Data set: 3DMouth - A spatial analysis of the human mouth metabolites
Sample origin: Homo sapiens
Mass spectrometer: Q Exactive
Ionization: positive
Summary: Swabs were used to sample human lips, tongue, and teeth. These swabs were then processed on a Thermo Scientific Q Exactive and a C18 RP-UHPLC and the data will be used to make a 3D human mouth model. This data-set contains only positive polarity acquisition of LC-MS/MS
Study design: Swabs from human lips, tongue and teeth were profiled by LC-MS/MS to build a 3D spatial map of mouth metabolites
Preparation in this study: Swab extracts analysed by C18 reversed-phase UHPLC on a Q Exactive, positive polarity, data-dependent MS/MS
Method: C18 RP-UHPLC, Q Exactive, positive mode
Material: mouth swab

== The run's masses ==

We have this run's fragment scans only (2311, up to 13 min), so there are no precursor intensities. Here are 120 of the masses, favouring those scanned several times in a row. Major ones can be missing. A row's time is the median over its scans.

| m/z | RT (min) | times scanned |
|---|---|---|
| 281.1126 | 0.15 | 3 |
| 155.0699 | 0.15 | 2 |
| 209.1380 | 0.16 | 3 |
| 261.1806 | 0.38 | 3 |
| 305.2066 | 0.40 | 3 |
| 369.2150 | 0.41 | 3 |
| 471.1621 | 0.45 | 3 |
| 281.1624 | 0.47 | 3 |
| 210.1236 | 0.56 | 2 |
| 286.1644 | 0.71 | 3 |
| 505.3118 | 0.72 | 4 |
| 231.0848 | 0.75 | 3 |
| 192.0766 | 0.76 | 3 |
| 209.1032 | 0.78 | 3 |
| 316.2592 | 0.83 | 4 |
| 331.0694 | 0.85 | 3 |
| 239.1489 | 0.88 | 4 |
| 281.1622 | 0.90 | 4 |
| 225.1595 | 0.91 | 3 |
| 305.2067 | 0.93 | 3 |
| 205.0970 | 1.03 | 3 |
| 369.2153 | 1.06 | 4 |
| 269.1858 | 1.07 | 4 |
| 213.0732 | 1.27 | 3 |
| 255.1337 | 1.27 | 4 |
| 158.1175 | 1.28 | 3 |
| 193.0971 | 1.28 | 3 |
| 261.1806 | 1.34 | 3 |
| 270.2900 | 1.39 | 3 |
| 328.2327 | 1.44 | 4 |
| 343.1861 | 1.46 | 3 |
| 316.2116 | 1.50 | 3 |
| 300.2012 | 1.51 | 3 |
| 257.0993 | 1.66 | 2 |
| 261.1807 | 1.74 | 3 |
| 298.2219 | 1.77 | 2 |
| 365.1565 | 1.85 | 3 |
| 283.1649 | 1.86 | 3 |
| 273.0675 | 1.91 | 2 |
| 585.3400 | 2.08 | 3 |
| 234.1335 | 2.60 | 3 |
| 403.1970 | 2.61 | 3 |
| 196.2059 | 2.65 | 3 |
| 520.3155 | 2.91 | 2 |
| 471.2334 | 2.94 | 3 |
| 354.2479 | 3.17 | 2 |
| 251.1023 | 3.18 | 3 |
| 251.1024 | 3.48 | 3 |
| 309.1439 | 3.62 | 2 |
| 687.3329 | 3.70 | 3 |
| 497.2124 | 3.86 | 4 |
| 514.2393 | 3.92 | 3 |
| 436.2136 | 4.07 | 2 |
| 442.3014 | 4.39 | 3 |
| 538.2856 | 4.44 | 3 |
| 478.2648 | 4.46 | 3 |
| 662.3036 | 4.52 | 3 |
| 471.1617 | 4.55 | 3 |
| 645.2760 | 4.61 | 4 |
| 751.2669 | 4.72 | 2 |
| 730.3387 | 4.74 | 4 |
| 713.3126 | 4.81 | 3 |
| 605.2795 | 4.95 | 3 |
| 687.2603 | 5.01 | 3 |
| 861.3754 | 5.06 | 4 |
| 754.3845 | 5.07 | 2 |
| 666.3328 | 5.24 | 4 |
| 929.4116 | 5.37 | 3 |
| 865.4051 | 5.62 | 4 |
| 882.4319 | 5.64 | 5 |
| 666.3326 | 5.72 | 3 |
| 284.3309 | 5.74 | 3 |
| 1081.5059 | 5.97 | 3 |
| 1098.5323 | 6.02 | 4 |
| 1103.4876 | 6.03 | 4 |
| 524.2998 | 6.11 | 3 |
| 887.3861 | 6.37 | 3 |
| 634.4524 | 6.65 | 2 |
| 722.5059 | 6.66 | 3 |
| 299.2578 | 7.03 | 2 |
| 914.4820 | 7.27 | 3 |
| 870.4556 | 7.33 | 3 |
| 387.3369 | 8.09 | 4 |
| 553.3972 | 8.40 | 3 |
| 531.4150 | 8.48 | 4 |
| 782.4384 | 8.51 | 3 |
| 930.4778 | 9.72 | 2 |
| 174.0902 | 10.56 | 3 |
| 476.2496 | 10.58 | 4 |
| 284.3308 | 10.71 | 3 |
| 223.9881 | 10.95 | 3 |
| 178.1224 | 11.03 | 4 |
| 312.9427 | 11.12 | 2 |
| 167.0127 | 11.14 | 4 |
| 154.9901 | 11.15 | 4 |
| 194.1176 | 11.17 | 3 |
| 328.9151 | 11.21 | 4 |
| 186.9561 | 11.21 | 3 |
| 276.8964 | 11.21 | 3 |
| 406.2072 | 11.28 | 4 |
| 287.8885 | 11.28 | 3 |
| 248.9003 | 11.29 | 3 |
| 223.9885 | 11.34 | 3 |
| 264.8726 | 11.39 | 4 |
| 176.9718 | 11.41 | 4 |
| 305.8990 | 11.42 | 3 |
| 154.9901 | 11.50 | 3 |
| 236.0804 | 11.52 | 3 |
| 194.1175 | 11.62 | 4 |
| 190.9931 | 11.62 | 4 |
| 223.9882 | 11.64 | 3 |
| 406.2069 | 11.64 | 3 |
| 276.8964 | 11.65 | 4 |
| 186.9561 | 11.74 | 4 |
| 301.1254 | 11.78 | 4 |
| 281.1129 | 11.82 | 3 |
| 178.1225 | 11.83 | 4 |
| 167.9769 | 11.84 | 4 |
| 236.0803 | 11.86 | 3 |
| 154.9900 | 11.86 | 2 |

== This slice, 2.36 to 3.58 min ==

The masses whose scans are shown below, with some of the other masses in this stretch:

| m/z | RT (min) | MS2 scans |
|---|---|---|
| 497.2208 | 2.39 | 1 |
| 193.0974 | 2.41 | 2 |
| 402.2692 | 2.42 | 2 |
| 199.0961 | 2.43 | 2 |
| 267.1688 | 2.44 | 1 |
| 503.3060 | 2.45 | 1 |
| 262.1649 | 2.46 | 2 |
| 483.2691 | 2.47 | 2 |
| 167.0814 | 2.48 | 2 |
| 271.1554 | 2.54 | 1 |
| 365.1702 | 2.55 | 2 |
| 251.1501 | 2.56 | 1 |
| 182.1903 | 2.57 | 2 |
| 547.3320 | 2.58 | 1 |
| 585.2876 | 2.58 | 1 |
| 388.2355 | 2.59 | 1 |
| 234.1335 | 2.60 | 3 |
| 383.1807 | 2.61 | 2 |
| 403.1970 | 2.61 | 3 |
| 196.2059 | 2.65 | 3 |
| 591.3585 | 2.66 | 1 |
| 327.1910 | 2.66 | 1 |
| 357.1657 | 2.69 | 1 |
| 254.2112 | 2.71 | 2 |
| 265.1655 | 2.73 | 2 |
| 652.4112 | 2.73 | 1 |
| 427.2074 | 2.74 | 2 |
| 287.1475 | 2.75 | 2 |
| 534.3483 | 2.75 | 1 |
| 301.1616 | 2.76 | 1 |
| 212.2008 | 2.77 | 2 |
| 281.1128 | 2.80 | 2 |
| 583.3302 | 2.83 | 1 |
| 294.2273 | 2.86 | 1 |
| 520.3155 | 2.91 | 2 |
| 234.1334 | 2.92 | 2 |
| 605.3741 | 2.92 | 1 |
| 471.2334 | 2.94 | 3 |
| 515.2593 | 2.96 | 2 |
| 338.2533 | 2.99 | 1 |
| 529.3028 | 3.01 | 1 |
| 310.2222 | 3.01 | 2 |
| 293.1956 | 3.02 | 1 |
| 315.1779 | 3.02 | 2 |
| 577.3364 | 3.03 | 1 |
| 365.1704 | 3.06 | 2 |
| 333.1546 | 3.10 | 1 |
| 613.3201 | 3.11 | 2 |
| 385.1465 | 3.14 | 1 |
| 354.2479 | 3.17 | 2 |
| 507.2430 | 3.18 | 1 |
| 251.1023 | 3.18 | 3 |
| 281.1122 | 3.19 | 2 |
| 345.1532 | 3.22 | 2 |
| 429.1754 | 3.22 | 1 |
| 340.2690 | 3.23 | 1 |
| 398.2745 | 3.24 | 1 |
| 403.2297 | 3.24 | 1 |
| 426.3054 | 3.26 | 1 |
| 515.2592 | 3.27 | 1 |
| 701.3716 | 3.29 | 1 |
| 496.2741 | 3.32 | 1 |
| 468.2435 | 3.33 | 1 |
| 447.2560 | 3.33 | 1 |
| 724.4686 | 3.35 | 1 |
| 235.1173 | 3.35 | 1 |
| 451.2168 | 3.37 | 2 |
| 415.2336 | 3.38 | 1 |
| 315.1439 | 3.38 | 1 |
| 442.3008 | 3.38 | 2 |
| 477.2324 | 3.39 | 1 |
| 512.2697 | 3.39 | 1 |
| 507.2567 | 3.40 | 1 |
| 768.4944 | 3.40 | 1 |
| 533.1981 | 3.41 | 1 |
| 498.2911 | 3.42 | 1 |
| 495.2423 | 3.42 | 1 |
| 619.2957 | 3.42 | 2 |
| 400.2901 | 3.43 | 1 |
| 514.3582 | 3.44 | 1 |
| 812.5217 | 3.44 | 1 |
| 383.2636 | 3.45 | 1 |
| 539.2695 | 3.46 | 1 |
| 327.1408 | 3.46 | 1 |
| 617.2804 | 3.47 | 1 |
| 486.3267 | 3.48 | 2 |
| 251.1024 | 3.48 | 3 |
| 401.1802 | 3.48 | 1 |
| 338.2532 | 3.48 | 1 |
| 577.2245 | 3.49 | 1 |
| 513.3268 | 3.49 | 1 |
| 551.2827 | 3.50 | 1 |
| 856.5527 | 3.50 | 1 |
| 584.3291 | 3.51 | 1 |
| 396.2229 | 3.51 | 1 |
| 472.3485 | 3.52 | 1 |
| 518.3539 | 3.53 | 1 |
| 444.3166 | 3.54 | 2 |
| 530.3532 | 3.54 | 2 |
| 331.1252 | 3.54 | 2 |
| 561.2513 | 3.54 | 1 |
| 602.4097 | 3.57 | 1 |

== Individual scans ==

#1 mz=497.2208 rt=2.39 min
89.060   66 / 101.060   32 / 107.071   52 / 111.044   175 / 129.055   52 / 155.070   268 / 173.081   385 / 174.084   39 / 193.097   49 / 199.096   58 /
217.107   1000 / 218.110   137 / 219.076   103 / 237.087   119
Small ions: 107.071 C4H11O3+, 89.060 C4H9O2+.

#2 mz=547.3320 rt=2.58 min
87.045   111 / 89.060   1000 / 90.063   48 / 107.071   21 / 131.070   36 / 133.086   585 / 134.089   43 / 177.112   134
Likely dodecaethylene glycol, OCCOCCOCCOCCOCCOCCOCCOCCOCCOCCOCCOCCO (C24H50O13, [M+H]+). Estimated probability 0.84. Likely class: Organooxygen compounds.
Peak formulas, by exact mass: 87.045 C4H7O2+ | 89.060 C4H9O2+ | 133.086 C6H13O3+ | 177.112 C8H17O4+
Candidates for C24H50O13 [M+H]+, with the chance of each: dodecaethylene glycol, OCCOCCOCCOCCOCCOCCOCCOCCOCCOCCOCCOCCO, p=0.84 | something else, p=0.16

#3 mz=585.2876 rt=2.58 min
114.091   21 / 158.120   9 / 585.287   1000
Appears at about the same time as scan 2, and together they fit one molecule, C24H50O13, as [M+H]+ there and [M+K]+ here. So this ion is probably C24H50KO13+.

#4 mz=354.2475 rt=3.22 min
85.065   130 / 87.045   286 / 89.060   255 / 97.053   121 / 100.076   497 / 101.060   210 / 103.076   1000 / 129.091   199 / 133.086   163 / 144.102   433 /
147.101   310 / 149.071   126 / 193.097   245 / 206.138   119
Tentative composition C16H36NO7+. A better scan would help confirm this. Estimated probability 0.87.
Peak formulas, by exact mass: 85.065 C5H9O+ | 87.045 C4H7O2+ | 89.060 C4H9O2+ | 101.060 C5H9O2+ | 103.076 C5H11O2+ | 129.091 C7H13O2+ | 133.086 C6H13O3+ | 147.101 C7H15O3+ | 206.138 C9H20NO4+ (C7H16O3 lost)

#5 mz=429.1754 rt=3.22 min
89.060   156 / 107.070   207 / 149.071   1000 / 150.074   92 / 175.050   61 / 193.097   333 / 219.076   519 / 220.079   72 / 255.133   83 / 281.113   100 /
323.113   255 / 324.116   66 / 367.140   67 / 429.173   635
Tentative composition C18H30NaO10+. Another ion of the same compound would help confirm this.

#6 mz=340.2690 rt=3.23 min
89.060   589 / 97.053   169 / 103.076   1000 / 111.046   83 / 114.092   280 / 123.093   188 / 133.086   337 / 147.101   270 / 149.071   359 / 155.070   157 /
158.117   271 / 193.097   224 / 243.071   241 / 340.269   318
Tentative composition C16H38NO6+. Estimated probability 0.76.
Peak formulas, by exact mass: 89.060 C4H9O2+ | 103.076 C5H11O2+ | 133.086 C6H13O3+ | 147.101 C7H15O3+ | 158.117 C8H16NO2+ | 340.269 C16H38NO6+ precursor

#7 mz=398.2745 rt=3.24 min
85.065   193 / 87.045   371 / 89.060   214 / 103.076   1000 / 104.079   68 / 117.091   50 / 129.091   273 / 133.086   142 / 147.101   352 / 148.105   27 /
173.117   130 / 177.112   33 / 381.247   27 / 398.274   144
[M+NH4]+ of C18H36O8; best candidate, uncertain: C=CCOCCOCCOCCOCCOCCOCCOCCOC. Estimated probability 0.69. Likely class: Organooxygen compounds.
Peak formulas, by exact mass: 85.065 C5H9O+ | 87.045 C4H7O2+ | 89.060 C4H9O2+ | 103.076 C5H11O2+ | 117.091 C6H13O2+ | 129.091 C7H13O2+ | 133.086 C6H13O3+ | 147.101 C7H15O3+ | 173.117 C9H17O3+ | 398.274 C18H40NO8+ precursor
Candidates for C18H36O8 [M+NH4]+, with the chance of each: C=CCOCCOCCOCCOCCOCCOCCOCCOC, p=0.69 | something else, p=0.31

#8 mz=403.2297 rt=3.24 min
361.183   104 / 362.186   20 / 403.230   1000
Appears at about the same time as scan 7, and the two masses fit one molecule, C18H36O8, as [M+NH4]+ there and [M+Na]+ here. The ion is then C18H36NaO8+.
Peak formulas, by exact mass: 361.183 C15H30NaO8+ (C3H6 lost) | 403.230 C18H36NaO8+ precursor

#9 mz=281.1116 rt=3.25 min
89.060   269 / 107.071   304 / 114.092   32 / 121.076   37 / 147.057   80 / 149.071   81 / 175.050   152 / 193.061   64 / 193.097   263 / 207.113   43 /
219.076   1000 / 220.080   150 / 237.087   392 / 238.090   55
Tentative composition C13H17N2O5+. A better scan would help confirm this. Estimated probability 0.79.
Peak formulas, by exact mass: 89.060 C4H9O2+ (C9H8N2O3 lost) | 107.071 C4H11O3+ (C9H6N2O2 lost) | 149.071 C8H9N2O+ (C5H8O4 lost) | 175.050 C9H7N2O2+ (C4H10O3 lost) | 193.061 C9H9N2O3+ (C4H8O2 lost) | 193.097 C10H13N2O2+ (C3H4O3 lost) | 207.113 C11H15N2O2+ (C2H2O3 lost) | 219.076 C11H11N2O3+ (C2H6O2 lost) | 237.087 C11H13N2O4+ (C2H4O lost)
Candidates, with the chance of each: Cc1ccc(NC(=O)OCCO)cc1NC(=O)OCCO as [M+H-H2O]+, p=0.24 | C=COC(=O)Nc1cc(NC(=O)OCCO)ccc1C as [M+H]+ (in silico), p=0.03 | something else, p=0.73

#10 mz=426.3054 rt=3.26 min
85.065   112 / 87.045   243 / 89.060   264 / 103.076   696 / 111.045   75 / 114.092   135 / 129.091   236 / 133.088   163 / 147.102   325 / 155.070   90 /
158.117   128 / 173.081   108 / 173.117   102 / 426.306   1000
Tentative composition C20H44NO8+. Another ion of the same compound would help confirm this. Estimated probability 0.72.
Peak formulas, by exact mass: 85.065 C5H9O+ | 87.045 C4H7O2+ | 89.060 C4H9O2+ | 103.076 C5H11O2+ | 111.045 C6H7O2+ | 114.092 C6H12NO+ | 129.091 C7H13O2+ | 147.102 C7H15O3+ | 158.117 C8H16NO2+ | 173.081 C8H13O4+ | 173.117 C9H17O3+ | 426.306 C20H44NO8+ precursor

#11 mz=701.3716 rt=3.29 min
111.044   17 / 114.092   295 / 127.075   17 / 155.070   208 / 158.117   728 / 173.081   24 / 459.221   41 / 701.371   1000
Composition C30H62KO15+; not identified further. Another ion of the same compound would help confirm this.

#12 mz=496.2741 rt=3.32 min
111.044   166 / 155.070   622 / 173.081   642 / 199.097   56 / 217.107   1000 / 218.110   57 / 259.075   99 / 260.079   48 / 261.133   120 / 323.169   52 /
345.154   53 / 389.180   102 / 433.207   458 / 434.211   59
Likely formula C22H38O11 ([M+NH4]+, ion C22H42NO11+). Estimated probability 0.83.
Peak formulas, by exact mass: 111.044 C6H7O2+ | 173.081 C8H13O4+ | 199.097 C10H15O4+ | 217.107 C10H17O5+ | 259.075 C18H11O2+ | 261.133 C12H21O6+ | 323.169 C14H27O8+ (C8H15NO3 lost) | 433.207 C20H33O10+

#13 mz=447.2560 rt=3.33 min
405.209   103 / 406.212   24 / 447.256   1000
Likely formula C20H40O9 ([M+Na]+, ion C20H40NaO9+). Another ion of the same compound would help confirm this. Estimated probability 0.87.
Peak formulas, by exact mass: 405.209 C17H34NaO9+ (C3H6 lost) | 447.256 C20H40NaO9+ precursor

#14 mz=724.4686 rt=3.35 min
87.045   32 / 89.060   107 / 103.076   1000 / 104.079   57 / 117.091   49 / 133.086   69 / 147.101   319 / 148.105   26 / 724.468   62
[M+NH4]+ of C32H66O16; best candidate, uncertain: COCCOCCOCCOCCOCCOCCOCCOCCOCCOCCOCCOCCOCCOCCOCCOC. Estimated probability 0.67. Likely class: Organooxygen compounds.
Peak formulas, by exact mass: 89.060 C4H9O2+ | 103.076 C5H11O2+ | 117.091 C6H13O2+ | 133.086 C6H13O3+ | 147.101 C7H15O3+ | 724.468 C32H70NO16+ precursor
Candidates for C32H66O16 [M+NH4]+, with the chance of each: COCCOCCOCCOCCOCCOCCOCCOCCOCCOCCOCCOCCOCCOCCOCCOC, p=0.67 | something else, p=0.33

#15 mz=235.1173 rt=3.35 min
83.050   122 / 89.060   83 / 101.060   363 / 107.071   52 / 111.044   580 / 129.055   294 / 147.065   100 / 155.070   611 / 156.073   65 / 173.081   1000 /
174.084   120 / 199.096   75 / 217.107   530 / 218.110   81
Tentatively 6-[2-(2-hydroxyethoxy)ethoxy]-6-oxohexanoic acid, O=C(O)CCCCC(=O)OCCOCCO or a related isomer (C10H18O6, [M+H]+). Estimated probability 0.51. Likely class: Hydroxy acids and derivatives.
Peak formulas, by exact mass: 83.050 C5H7O+ (C5H12O5 lost) | 89.060 C4H9O2+ (C6H10O4 lost) | 101.060 C5H9O2+ (C5H10O4 lost) | 107.071 C4H11O3+ (C6H8O3 lost) | 111.044 C6H7O2+ | 129.055 C6H9O3+ (C4H10O3 lost) | 147.065 C6H11O4+ (C4H8O2 lost) | 173.081 C8H13O4+ (C2H6O2 lost) | 199.096 C10H15O4+ (2 H2O lost) | 217.107 C10H17O5+ (H2O lost)
Candidates for C10H18O6 [M+H]+, with the chance of each: 6-[2-(2-hydroxyethoxy)ethoxy]-6-oxohexanoic acid, O=C(O)CCCCC(=O)OCCOCCO, p=0.33 | bis(2-hydroxyethyl) hexanedioate, O=C(CCCCC(=O)OCCO)OCCO, p=0.18 | something else, p=0.49

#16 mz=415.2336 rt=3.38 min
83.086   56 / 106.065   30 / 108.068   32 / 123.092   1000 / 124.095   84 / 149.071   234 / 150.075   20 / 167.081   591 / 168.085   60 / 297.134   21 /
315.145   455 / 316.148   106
Tentative composition C22H31N4O4+. Estimated probability 0.78.
Peak formulas, by exact mass: 83.086 C6H11+ | 123.092 C7H11N2+ | 149.071 C8H9N2O+ | 167.081 C8H11N2O2+ | 315.145 C16H19N4O3+ (C6H12O lost)

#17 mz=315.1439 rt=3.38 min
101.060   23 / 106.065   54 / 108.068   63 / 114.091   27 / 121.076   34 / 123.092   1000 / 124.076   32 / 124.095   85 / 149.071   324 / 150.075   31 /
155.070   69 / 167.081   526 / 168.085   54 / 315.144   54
Small ions: 123.092 C7H11N2+, 106.065 C7H8N+. Tentative formulas, best first: C16H19N4O3+ 0.26.

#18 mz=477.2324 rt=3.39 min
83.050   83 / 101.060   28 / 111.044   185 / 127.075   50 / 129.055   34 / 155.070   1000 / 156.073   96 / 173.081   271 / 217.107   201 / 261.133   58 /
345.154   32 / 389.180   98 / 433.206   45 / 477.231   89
Likely formula C22H36O11 ([M+H]+, ion C22H37O11+). Estimated probability 0.79.
Peak formulas, by exact mass: 83.050 C5H7O+ | 111.044 C6H7O2+ | 127.075 C7H11O2+ | 173.081 C8H13O4+ | 217.107 C10H17O5+ | 261.133 C12H21O6+ | 389.180 C18H29O9+ (C4H8O2 lost) | 433.206 C20H33O10+ (C2H4O lost) | 477.231 C22H37O11+ precursor
Candidates for C22H36O11 [M+H]+, with the chance of each: O=C1CCCCC(=O)OCCOCCOC(=O)CCCCC(=O)OCCOCCOCCO1 (in silico), p=0.20 | something else, p=0.80

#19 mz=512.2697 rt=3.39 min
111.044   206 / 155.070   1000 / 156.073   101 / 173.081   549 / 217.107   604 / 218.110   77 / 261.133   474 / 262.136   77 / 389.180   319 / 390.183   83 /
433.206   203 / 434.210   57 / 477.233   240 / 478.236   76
Tentative composition C22H42NO12+. Estimated probability 0.55.
Peak formulas, by exact mass: 111.044 C6H7O2+ | 173.081 C8H13O4+ | 217.107 C10H17O5+ | 261.133 C12H21O6+ | 433.206 C20H33O10+ | 477.233 C22H37O11+ (H2O + NH3 lost)
Candidates for C22H38O12 [M+NH4]+, with the chance of each: O=C(CCCCC(=O)OCCOC(=O)CCCCC(=O)OCCOCCO)OCCOCCO (in silico), p=0.15 | something else, p=0.85

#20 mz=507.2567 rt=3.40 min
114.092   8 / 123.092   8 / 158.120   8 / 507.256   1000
Composition C22H44KO10+; not identified further. Another ion of the same compound would help confirm this.

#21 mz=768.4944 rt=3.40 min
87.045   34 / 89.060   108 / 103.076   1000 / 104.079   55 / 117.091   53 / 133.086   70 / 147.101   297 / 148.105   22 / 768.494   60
[M+NH4]+ of C34H70O17; best candidate, uncertain: COCCOCCOCCOCCOCCOCCOCCOCCOCCOCCOCCOCCOCCOCCOCCOCCOC. Estimated probability 0.64. Likely class: Organooxygen compounds.
Peak formulas, by exact mass: 89.060 C4H9O2+ | 103.076 C5H11O2+ | 117.091 C6H13O2+ | 133.086 C6H13O3+ | 147.101 C7H15O3+ | 768.494 C34H74NO17+ precursor
Candidates for C34H70O17 [M+NH4]+, with the chance of each: COCCOCCOCCOCCOCCOCCOCCOCCOCCOCCOCCOCCOCCOCCOCCOCCOC, p=0.64 | something else, p=0.36

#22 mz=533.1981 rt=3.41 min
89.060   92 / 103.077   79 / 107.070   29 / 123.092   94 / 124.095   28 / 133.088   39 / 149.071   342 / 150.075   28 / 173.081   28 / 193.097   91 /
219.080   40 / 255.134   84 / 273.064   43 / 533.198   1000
Small ions: 123.092 C7H11N2+, 107.070 C4H11O3+, 89.060 C4H9O2+. Possible markers: 89.060 (polyethylene glycol unit). Tentative formulas, best first: C22H33N2O13+ 0.14.

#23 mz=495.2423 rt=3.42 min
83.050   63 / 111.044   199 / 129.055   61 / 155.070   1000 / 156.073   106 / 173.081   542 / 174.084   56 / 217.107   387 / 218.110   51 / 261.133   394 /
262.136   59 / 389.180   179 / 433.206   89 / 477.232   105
Tentative composition C22H39O12+. Another ion of the same compound would help confirm this. Estimated probability 0.69.
Peak formulas, by exact mass: 83.050 C5H7O+ | 111.044 C6H7O2+ | 129.055 C6H9O3+ | 173.081 C8H13O4+ | 217.107 C10H17O5+ | 261.133 C12H21O6+ | 389.180 C18H29O9+ (C4H10O3 lost) | 433.206 C20H33O10+ (C2H6O2 lost) | 477.232 C22H37O11+ (H2O lost)

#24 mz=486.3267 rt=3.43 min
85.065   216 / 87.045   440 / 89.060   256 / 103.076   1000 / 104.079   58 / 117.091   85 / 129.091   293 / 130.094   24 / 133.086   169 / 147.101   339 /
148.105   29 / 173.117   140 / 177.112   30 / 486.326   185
[M+NH4]+ of C22H44O10; best candidate, uncertain: C=CCOCCOCCOCCOCCOCCOCCOCCOCCOCCOC. Estimated probability 0.61.
Peak formulas, by exact mass: 85.065 C5H9O+ | 87.045 C4H7O2+ | 89.060 C4H9O2+ | 103.076 C5H11O2+ | 117.091 C6H13O2+ | 129.091 C7H13O2+ | 133.086 C6H13O3+ | 147.101 C7H15O3+ | 173.117 C9H17O3+ | 486.326 C22H48NO10+ precursor
Candidates for C22H44O10 [M+NH4]+, with the chance of each: C=CCOCCOCCOCCOCCOCCOCCOCCOCCOCCOC, p=0.61 | something else, p=0.39

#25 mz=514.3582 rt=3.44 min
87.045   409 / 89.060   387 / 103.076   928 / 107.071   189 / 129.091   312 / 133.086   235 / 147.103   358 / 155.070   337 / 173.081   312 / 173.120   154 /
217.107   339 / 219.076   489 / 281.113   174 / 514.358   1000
Small ions: 107.071 C4H11O3+, 89.060 C4H9O2+, 87.045 C4H7O2+. Possible markers: 89.060 (polyethylene glycol unit).

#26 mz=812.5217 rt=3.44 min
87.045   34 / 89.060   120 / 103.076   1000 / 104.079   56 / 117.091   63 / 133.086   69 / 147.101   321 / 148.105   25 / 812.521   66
[M+NH4]+ of C36H74O18; best candidate, uncertain: COCCOCCOCCOCCOCCOCCOCCOCCOCCOCCOCCOCCOCCOCCOCCOCCOCCOC. Estimated probability 0.58. Likely class: Organooxygen compounds.
Peak formulas, by exact mass: 89.060 C4H9O2+ | 103.076 C5H11O2+ | 117.091 C6H13O2+ | 133.086 C6H13O3+ | 147.101 C7H15O3+ | 812.521 C36H78NO18+ precursor
Candidates for C36H74O18 [M+NH4]+, with the chance of each: COCCOCCOCCOCCOCCOCCOCCOCCOCCOCCOCCOCCOCCOCCOCCOCCOCCOC, p=0.58 | COCCOCCOCCOCCOCCOCC(COCCOCCOCCOCCOCCOC)OCCOCCOCCOCCOCCOC, p=0.05 | something else, p=0.37

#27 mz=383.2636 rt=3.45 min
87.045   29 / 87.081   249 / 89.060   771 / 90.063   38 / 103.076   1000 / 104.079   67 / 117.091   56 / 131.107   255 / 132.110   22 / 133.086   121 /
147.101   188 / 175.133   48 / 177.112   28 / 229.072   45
[M+H]+ of C18H38O8; best candidate, uncertain: CCCOCCOCCOCCOCCOCCOCCOCCOC. Estimated probability 0.52. Likely class: Organooxygen compounds.
Peak formulas, by exact mass: 87.081 C5H11O+ | 89.060 C4H9O2+ | 103.076 C5H11O2+ | 117.091 C6H13O2+ | 131.107 C7H15O2+ | 133.086 C6H13O3+ | 147.101 C7H15O3+ | 175.133 C9H19O3+
Candidates for C18H38O8 [M+H]+, with the chance of each: CCCOCCOCCOCCOCCOCCOCCOCCOC, p=0.52 | COCCOCCOCCOCCOCCOCCOCCOC(C)C, p=0.13 | something else, p=0.35

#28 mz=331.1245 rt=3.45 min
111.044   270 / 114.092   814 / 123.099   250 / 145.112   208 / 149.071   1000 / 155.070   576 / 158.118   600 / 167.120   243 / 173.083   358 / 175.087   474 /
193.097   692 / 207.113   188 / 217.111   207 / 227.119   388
No annotation.

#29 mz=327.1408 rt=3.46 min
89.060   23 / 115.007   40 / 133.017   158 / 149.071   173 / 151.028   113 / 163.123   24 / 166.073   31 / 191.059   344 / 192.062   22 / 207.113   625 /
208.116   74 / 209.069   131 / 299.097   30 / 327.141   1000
Reads as calcium adduct ion (CaC14H27N2O2S+). Estimated probability 0.51.

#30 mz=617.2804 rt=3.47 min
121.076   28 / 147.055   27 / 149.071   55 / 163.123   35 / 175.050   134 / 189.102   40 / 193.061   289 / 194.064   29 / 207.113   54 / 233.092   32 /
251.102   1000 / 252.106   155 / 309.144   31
Tentative composition C30H41N4O10+. Estimated probability 0.84. Likely class: Benzene and substituted derivatives.
Peak formulas, by exact mass: 149.071 C8H9N2O+ | 175.050 C9H7N2O2+ | 189.102 C11H13N2O+ | 193.061 C9H9N2O3+ | 207.113 C11H15N2O2+ | 251.102 C12H15N2O4+

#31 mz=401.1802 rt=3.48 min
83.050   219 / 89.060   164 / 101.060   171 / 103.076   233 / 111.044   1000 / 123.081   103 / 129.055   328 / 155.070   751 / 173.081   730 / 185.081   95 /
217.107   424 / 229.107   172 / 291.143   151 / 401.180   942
Tentative composition C17H30NaO9+. Another ion of the same compound would help confirm this. Estimated probability 0.63.
Peak formulas, by exact mass: 83.050 C5H7O+ | 89.060 C4H9O2+ | 101.060 C5H9O2+ | 103.076 C5H11O2+ | 111.044 C6H7O2+ | 123.081 C8H11O+ | 129.055 C6H9O3+ | 173.081 C8H13O4+ | 185.081 C9H13O4+ | 217.107 C10H17O5+ (C7H13NaO4 lost) | 401.180 C17H30NaO9+ precursor

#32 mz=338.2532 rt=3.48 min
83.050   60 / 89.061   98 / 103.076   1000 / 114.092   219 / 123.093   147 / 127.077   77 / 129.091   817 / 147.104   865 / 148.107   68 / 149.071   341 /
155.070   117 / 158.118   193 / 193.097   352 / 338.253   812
Tentative composition C16H36NO6+. Another ion of the same compound would help confirm this. Estimated probability 0.75.
Peak formulas, by exact mass: 83.050 C5H7O+ | 103.076 C5H11O2+ | 114.092 C6H12NO+ | 129.091 C7H13O2+ | 147.104 C10H13N+• | 158.118 C8H16NO2+ | 338.253 C16H36NO6+ precursor

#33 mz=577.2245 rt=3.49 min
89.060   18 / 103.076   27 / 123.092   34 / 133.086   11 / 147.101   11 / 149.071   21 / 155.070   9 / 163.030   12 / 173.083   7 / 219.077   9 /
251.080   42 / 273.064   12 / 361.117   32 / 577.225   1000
Small ions: 123.092 C7H11N2+, 89.060 C4H9O2+. Possible markers: 89.060 (polyethylene glycol unit).

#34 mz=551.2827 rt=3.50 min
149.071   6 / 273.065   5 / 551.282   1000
Composition C24H48KO11+; not identified further. Another ion of the same compound would help confirm this.

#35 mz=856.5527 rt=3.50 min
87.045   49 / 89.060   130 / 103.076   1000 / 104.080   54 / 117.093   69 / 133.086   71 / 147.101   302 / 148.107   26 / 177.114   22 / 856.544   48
[M+NH4]+ of C38H78O19; best candidate, uncertain: COCCOCCOCCOCCOCCOCCOCCOCCOCCOCCOCCOCCOCCOCCOCCOCCOCCOCCOC. Estimated probability 0.66. Likely class: Organooxygen compounds.
Peak formulas, by exact mass: 87.045 C4H7O2+ | 89.060 C4H9O2+ | 103.076 C5H11O2+ | 133.086 C6H13O3+ | 147.101 C7H15O3+ | 856.544 C38H82NO19+ precursor
Candidates for C38H78O19 [M+NH4]+, with the chance of each: COCCOCCOCCOCCOCCOCCOCCOCCOCCOCCOCCOCCOCCOCCOCCOCCOCCOCCOC, p=0.66 | something else, p=0.34

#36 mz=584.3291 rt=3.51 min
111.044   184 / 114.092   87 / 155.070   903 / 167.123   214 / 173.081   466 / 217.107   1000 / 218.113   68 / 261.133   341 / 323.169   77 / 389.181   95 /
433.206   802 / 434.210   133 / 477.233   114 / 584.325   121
Likely formula C26H46O13 ([M+NH4]+, ion C26H50NO13+). Estimated probability 0.71.
Peak formulas, by exact mass: 111.044 C6H7O2+ | 173.081 C8H13O4+ | 217.107 C10H17O5+ | 261.133 C12H21O6+ | 323.169 C14H27O8+ | 584.325 C26H50NO13+ precursor
Candidates for C26H46O13 [M+NH4]+, with the chance of each: CCOCCOCCOC(=O)CCCCC(=O)OCCOCCOC(=O)CCCCC(=O)OCCOCCO (in silico), p=0.12 | something else, p=0.88

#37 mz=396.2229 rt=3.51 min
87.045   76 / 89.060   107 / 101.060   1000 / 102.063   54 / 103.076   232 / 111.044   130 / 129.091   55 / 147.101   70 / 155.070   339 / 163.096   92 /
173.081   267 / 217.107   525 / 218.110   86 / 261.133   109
Tentative composition C17H34NO9+. Another ion of the same compound would help confirm this. Estimated probability 0.87.
Peak formulas, by exact mass: 87.045 C4H7O2+ | 89.060 C4H9O2+ | 101.060 C5H9O2+ | 103.076 C5H11O2+ | 111.044 C6H7O2+ | 129.091 C7H13O2+ | 147.101 C7H15O3+ | 163.096 C7H15O4+ | 173.081 C8H13O4+ | 217.107 C10H17O5+ (C7H17NO4 lost) | 261.133 C12H21O6+ (C5H13NO3 lost)

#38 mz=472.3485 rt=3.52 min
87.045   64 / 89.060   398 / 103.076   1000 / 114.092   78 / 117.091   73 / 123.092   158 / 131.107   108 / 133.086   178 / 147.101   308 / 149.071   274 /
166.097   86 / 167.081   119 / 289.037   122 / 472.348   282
Likely formula C22H46O9 ([M+NH4]+, ion C22H50NO9+). Estimated probability 0.88.
Peak formulas, by exact mass: 87.045 C4H7O2+ | 89.060 C4H9O2+ | 103.076 C5H11O2+ | 117.091 C6H13O2+ | 131.107 C7H15O2+ | 133.086 C6H13O3+ | 147.101 C7H15O3+ | 472.348 C22H50NO9+ precursor
Candidates for C22H46O9 [M+NH4]+, with the chance of each: CC(C)OCCOCCOCCOCCOCCOCCOCCOCCOC(C)C, p=0.09 | CCC(C)COCCOCCOCCOCCOCCOCCOCCOCCOC, p=0.09 | CCCCCOCCOCCOCCOCCOCCOCCOCCOCCOC, p=0.07 | something else, p=0.75

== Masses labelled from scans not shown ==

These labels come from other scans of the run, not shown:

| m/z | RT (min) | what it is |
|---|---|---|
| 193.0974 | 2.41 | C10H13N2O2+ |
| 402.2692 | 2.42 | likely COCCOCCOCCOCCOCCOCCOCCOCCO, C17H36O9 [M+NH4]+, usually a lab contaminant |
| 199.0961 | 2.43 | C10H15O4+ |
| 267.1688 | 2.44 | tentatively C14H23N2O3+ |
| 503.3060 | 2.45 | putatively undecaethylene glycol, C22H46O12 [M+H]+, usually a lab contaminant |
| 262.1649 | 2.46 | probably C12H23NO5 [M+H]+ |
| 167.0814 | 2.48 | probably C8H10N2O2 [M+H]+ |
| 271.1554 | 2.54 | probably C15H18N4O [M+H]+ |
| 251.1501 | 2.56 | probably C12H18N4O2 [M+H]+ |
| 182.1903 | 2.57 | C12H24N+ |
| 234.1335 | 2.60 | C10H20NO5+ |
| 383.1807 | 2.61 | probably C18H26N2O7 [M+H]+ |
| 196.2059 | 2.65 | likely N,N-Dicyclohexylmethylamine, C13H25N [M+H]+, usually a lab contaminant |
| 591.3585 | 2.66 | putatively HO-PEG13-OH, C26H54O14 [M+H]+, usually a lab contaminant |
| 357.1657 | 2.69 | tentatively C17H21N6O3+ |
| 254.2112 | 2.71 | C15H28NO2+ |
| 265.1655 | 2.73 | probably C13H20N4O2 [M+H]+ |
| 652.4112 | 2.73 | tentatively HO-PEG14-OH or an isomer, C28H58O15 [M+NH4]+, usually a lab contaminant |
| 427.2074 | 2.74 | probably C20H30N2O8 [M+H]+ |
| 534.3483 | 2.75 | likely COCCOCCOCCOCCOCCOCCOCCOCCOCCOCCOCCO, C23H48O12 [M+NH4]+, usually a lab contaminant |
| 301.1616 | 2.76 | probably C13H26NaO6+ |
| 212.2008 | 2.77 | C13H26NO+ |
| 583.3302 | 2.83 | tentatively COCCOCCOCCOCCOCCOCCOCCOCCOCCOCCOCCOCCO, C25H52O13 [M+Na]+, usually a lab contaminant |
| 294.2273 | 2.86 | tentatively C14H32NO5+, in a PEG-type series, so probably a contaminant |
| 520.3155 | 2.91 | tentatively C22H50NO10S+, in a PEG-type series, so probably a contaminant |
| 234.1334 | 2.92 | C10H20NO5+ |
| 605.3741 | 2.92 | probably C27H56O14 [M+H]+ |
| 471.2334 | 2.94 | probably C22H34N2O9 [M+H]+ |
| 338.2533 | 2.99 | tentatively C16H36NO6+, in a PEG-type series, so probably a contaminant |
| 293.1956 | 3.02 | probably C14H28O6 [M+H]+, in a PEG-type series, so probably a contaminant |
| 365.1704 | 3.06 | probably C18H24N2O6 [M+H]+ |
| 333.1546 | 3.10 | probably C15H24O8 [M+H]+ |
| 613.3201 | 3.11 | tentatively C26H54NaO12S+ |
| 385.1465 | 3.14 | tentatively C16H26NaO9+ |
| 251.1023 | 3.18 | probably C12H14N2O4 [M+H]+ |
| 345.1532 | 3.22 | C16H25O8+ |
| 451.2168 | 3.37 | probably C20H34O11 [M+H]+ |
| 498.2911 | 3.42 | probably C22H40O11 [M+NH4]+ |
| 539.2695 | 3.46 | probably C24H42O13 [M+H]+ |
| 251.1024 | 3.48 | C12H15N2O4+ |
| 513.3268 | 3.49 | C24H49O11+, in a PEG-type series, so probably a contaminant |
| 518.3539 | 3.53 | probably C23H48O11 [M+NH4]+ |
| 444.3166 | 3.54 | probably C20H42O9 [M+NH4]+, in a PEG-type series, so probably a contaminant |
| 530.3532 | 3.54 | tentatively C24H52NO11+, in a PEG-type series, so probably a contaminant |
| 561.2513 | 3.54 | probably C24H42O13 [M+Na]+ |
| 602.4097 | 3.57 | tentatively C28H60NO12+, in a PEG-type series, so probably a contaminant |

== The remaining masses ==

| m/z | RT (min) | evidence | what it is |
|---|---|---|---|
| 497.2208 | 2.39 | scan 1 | unknown |
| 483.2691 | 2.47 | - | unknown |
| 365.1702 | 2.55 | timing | probably [M+H-H2O]+ of the molecule that gives 383.1807 (C18H26N2O7) |
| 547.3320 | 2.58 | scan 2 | likely dodecaethylene glycol, C24H50O13 [M+H]+, usually a lab contaminant |
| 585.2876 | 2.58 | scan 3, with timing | probably [M+K]+ of the molecule that gives 547.3320 (likely dodecaethylene glycol), usually a lab contaminant |
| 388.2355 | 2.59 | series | likely a PEG-type polymer or detergent, in a series with steps of C2H4O |
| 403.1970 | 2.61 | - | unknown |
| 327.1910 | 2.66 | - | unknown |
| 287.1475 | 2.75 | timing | probably [M+Na]+ of the molecule that gives 265.1655 (C13H20N4O2) |
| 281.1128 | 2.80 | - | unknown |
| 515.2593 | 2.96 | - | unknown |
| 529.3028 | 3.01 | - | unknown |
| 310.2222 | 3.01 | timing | probably [M+NH4]+ of the molecule that gives 293.1956 (C14H28O6), in a PEG-type series, so probably a contaminant |
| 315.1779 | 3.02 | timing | probably [M+Na]+ of the molecule that gives 293.1956 (C14H28O6), in a PEG-type series, so probably a contaminant |
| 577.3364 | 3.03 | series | likely a PEG-type polymer or detergent, in a series with steps of C2H4O |
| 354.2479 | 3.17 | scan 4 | tentatively C16H36NO7+, in a PEG-type series, so probably a contaminant |
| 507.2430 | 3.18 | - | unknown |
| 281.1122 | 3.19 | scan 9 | tentatively C13H17N2O5+ |
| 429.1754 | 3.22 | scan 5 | tentatively C18H30NaO10+ |
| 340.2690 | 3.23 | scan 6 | tentatively C16H38NO6+ |
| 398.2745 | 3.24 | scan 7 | tentatively C=CCOCCOCCOCCOCCOCCOCCOCCOC, C18H36O8 [M+NH4]+, usually a lab contaminant |
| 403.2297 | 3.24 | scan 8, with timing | probably [M+Na]+ of the molecule that gives 398.2745 (tentatively C=CCOCCOCCOCCOCCOCCOCCOCCOC), usually a lab contaminant |
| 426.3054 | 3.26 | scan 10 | tentatively C20H44NO8+, in a PEG-type series, so probably a contaminant |
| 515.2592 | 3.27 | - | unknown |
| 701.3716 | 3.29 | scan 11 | probably C30H62KO15+ |
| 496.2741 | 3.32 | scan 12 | probably C22H38O11 [M+NH4]+ |
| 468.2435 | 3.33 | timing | probably [M+NH4]+ of the molecule that gives 451.2168 (C20H34O11) |
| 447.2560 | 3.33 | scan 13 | probably C20H40O9 [M+Na]+, in a PEG-type series, so probably a contaminant |
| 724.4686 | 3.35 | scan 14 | tentatively COCCOCCOCCOCCOCCOCCOCCOCCOCCOCCOCCOCCOCCOCCOCCOC, C32H66O16 [M+NH4]+, usually a lab contaminant |
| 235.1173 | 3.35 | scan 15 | tentatively 6-[2-(2-hydroxyethoxy)ethoxy]-6-oxohexanoic acid or an isomer, C10H18O6 [M+H]+, usually a lab contaminant |
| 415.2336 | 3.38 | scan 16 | tentatively C22H31N4O4+ |
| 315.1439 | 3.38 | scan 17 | unknown |
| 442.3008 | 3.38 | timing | probably [M+NH4]+ of the molecule that gives 447.2560 (C20H40O9), in a PEG-type series, so probably a contaminant |
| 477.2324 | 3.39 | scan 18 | probably C22H36O11 [M+H]+ |
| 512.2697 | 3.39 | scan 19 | tentatively C22H42NO12+ |
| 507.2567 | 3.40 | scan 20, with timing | probably [M+K]+ of the molecule that gives 486.3267 (tentatively C=CCOCCOCCOCCOCCOCCOCCOCCOCCOCCOC), usually a lab contaminant |
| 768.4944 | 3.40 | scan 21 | tentatively COCCOCCOCCOCCOCCOCCOCCOCCOCCOCCOCCOCCOCCOCCOCCOCCOC, C34H70O17 [M+NH4]+, usually a lab contaminant |
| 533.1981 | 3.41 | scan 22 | unknown |
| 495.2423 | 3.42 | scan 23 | tentatively C22H39O12+ |
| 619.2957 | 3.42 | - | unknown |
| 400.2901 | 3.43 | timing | probably [M+NH4]+ of the molecule that gives 383.2636 (tentatively CCCOCCOCCOCCOCCOCCOCCOCCOC), usually a lab contaminant |
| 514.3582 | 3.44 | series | likely a PEG-type polymer or detergent, in a series with steps of C2H4O |
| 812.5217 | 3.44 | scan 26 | tentatively COCCOCCOCCOCCOCCOCCOCCOCCOCCOCCOCCOCCOCCOCCOCCOCCOCCOC, C36H74O18 [M+NH4]+, usually a lab contaminant |
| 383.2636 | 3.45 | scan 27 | tentatively CCCOCCOCCOCCOCCOCCOCCOCCOC, C18H38O8 [M+H]+, usually a lab contaminant |
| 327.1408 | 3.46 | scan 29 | probably a calcium adduct ion |
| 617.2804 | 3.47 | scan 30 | tentatively C30H41N4O10+ |
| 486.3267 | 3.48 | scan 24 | tentatively C=CCOCCOCCOCCOCCOCCOCCOCCOCCOCCOC, C22H44O10 [M+NH4]+, usually a lab contaminant |
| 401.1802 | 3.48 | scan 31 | tentatively C17H30NaO9+ |
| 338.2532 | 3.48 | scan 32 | tentatively C16H36NO6+, in a PEG-type series, so probably a contaminant |
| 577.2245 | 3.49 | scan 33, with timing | probably [M+K]+ of the molecule that gives 539.2695 (C24H42O13) |
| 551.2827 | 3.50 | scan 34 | probably C24H48KO11+, in a PEG-type series, so probably a contaminant |
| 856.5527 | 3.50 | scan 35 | tentatively COCCOCCOCCOCCOCCOCCOCCOCCOCCOCCOCCOCCOCCOCCOCCOCCOCCOCCOC, C38H78O19 [M+NH4]+, usually a lab contaminant |
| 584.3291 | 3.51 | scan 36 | probably C26H46O13 [M+NH4]+ |
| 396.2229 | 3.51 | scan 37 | tentatively C17H34NO9+ |
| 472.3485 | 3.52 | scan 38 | probably C22H46O9 [M+NH4]+ |
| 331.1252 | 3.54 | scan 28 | unknown |

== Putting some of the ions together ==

- At 2.58 min, 2 masses probably come from one molecule, likely dodecaethylene glycol (C24H50O13), usually a lab contaminant: 547.3320 [M+H]+ and 585.2876 [M+K]+.
- At 2.61 min, 2 masses probably come from one molecule, C18H26N2O7: 383.1807 [M+H]+ and 365.1702 [M+H-H2O]+.
- At 2.73 min, 2 masses probably come from one molecule, C13H20N4O2: 265.1655 [M+H]+ and 287.1475 [M+Na]+.
- At 3.02 min, 3 masses probably come from one molecule, C14H28O6, in a PEG-type series, so probably a contaminant: 293.1956 [M+H]+, 315.1779 [M+Na]+ and 310.2222 [M+NH4]+.
- At 3.24 min, 2 masses probably come from one molecule, tentatively C=CCOCCOCCOCCOCCOCCOCCOCCOC (C18H36O8), usually a lab contaminant: 398.2745 [M+NH4]+ and 403.2297 [M+Na]+.
- At 3.33 min, 2 masses probably come from one molecule, C20H40O9, in a PEG-type series, so probably a contaminant: 447.2560 [M+Na]+ and 442.3008 [M+NH4]+.
- At 3.37 min, 2 masses probably come from one molecule, C20H34O11: 451.2168 [M+H]+ and 468.2435 [M+NH4]+.
- At 3.45 min, 2 masses probably come from one molecule, tentatively CCCOCCOCCOCCOCCOCCOCCOCCOC (C18H38O8), usually a lab contaminant: 383.2636 [M+H]+ and 400.2901 [M+NH4]+.
- At 3.46 min, 2 masses probably come from one molecule, C24H42O13: 539.2695 [M+H]+ and 577.2245 [M+K]+.
- At 3.48 min, 2 masses probably come from one molecule, tentatively C=CCOCCOCCOCCOCCOCCOCCOCCOCCOCCOC (C22H44O10), usually a lab contaminant: 486.3267 [M+NH4]+ and 507.2567 [M+K]+.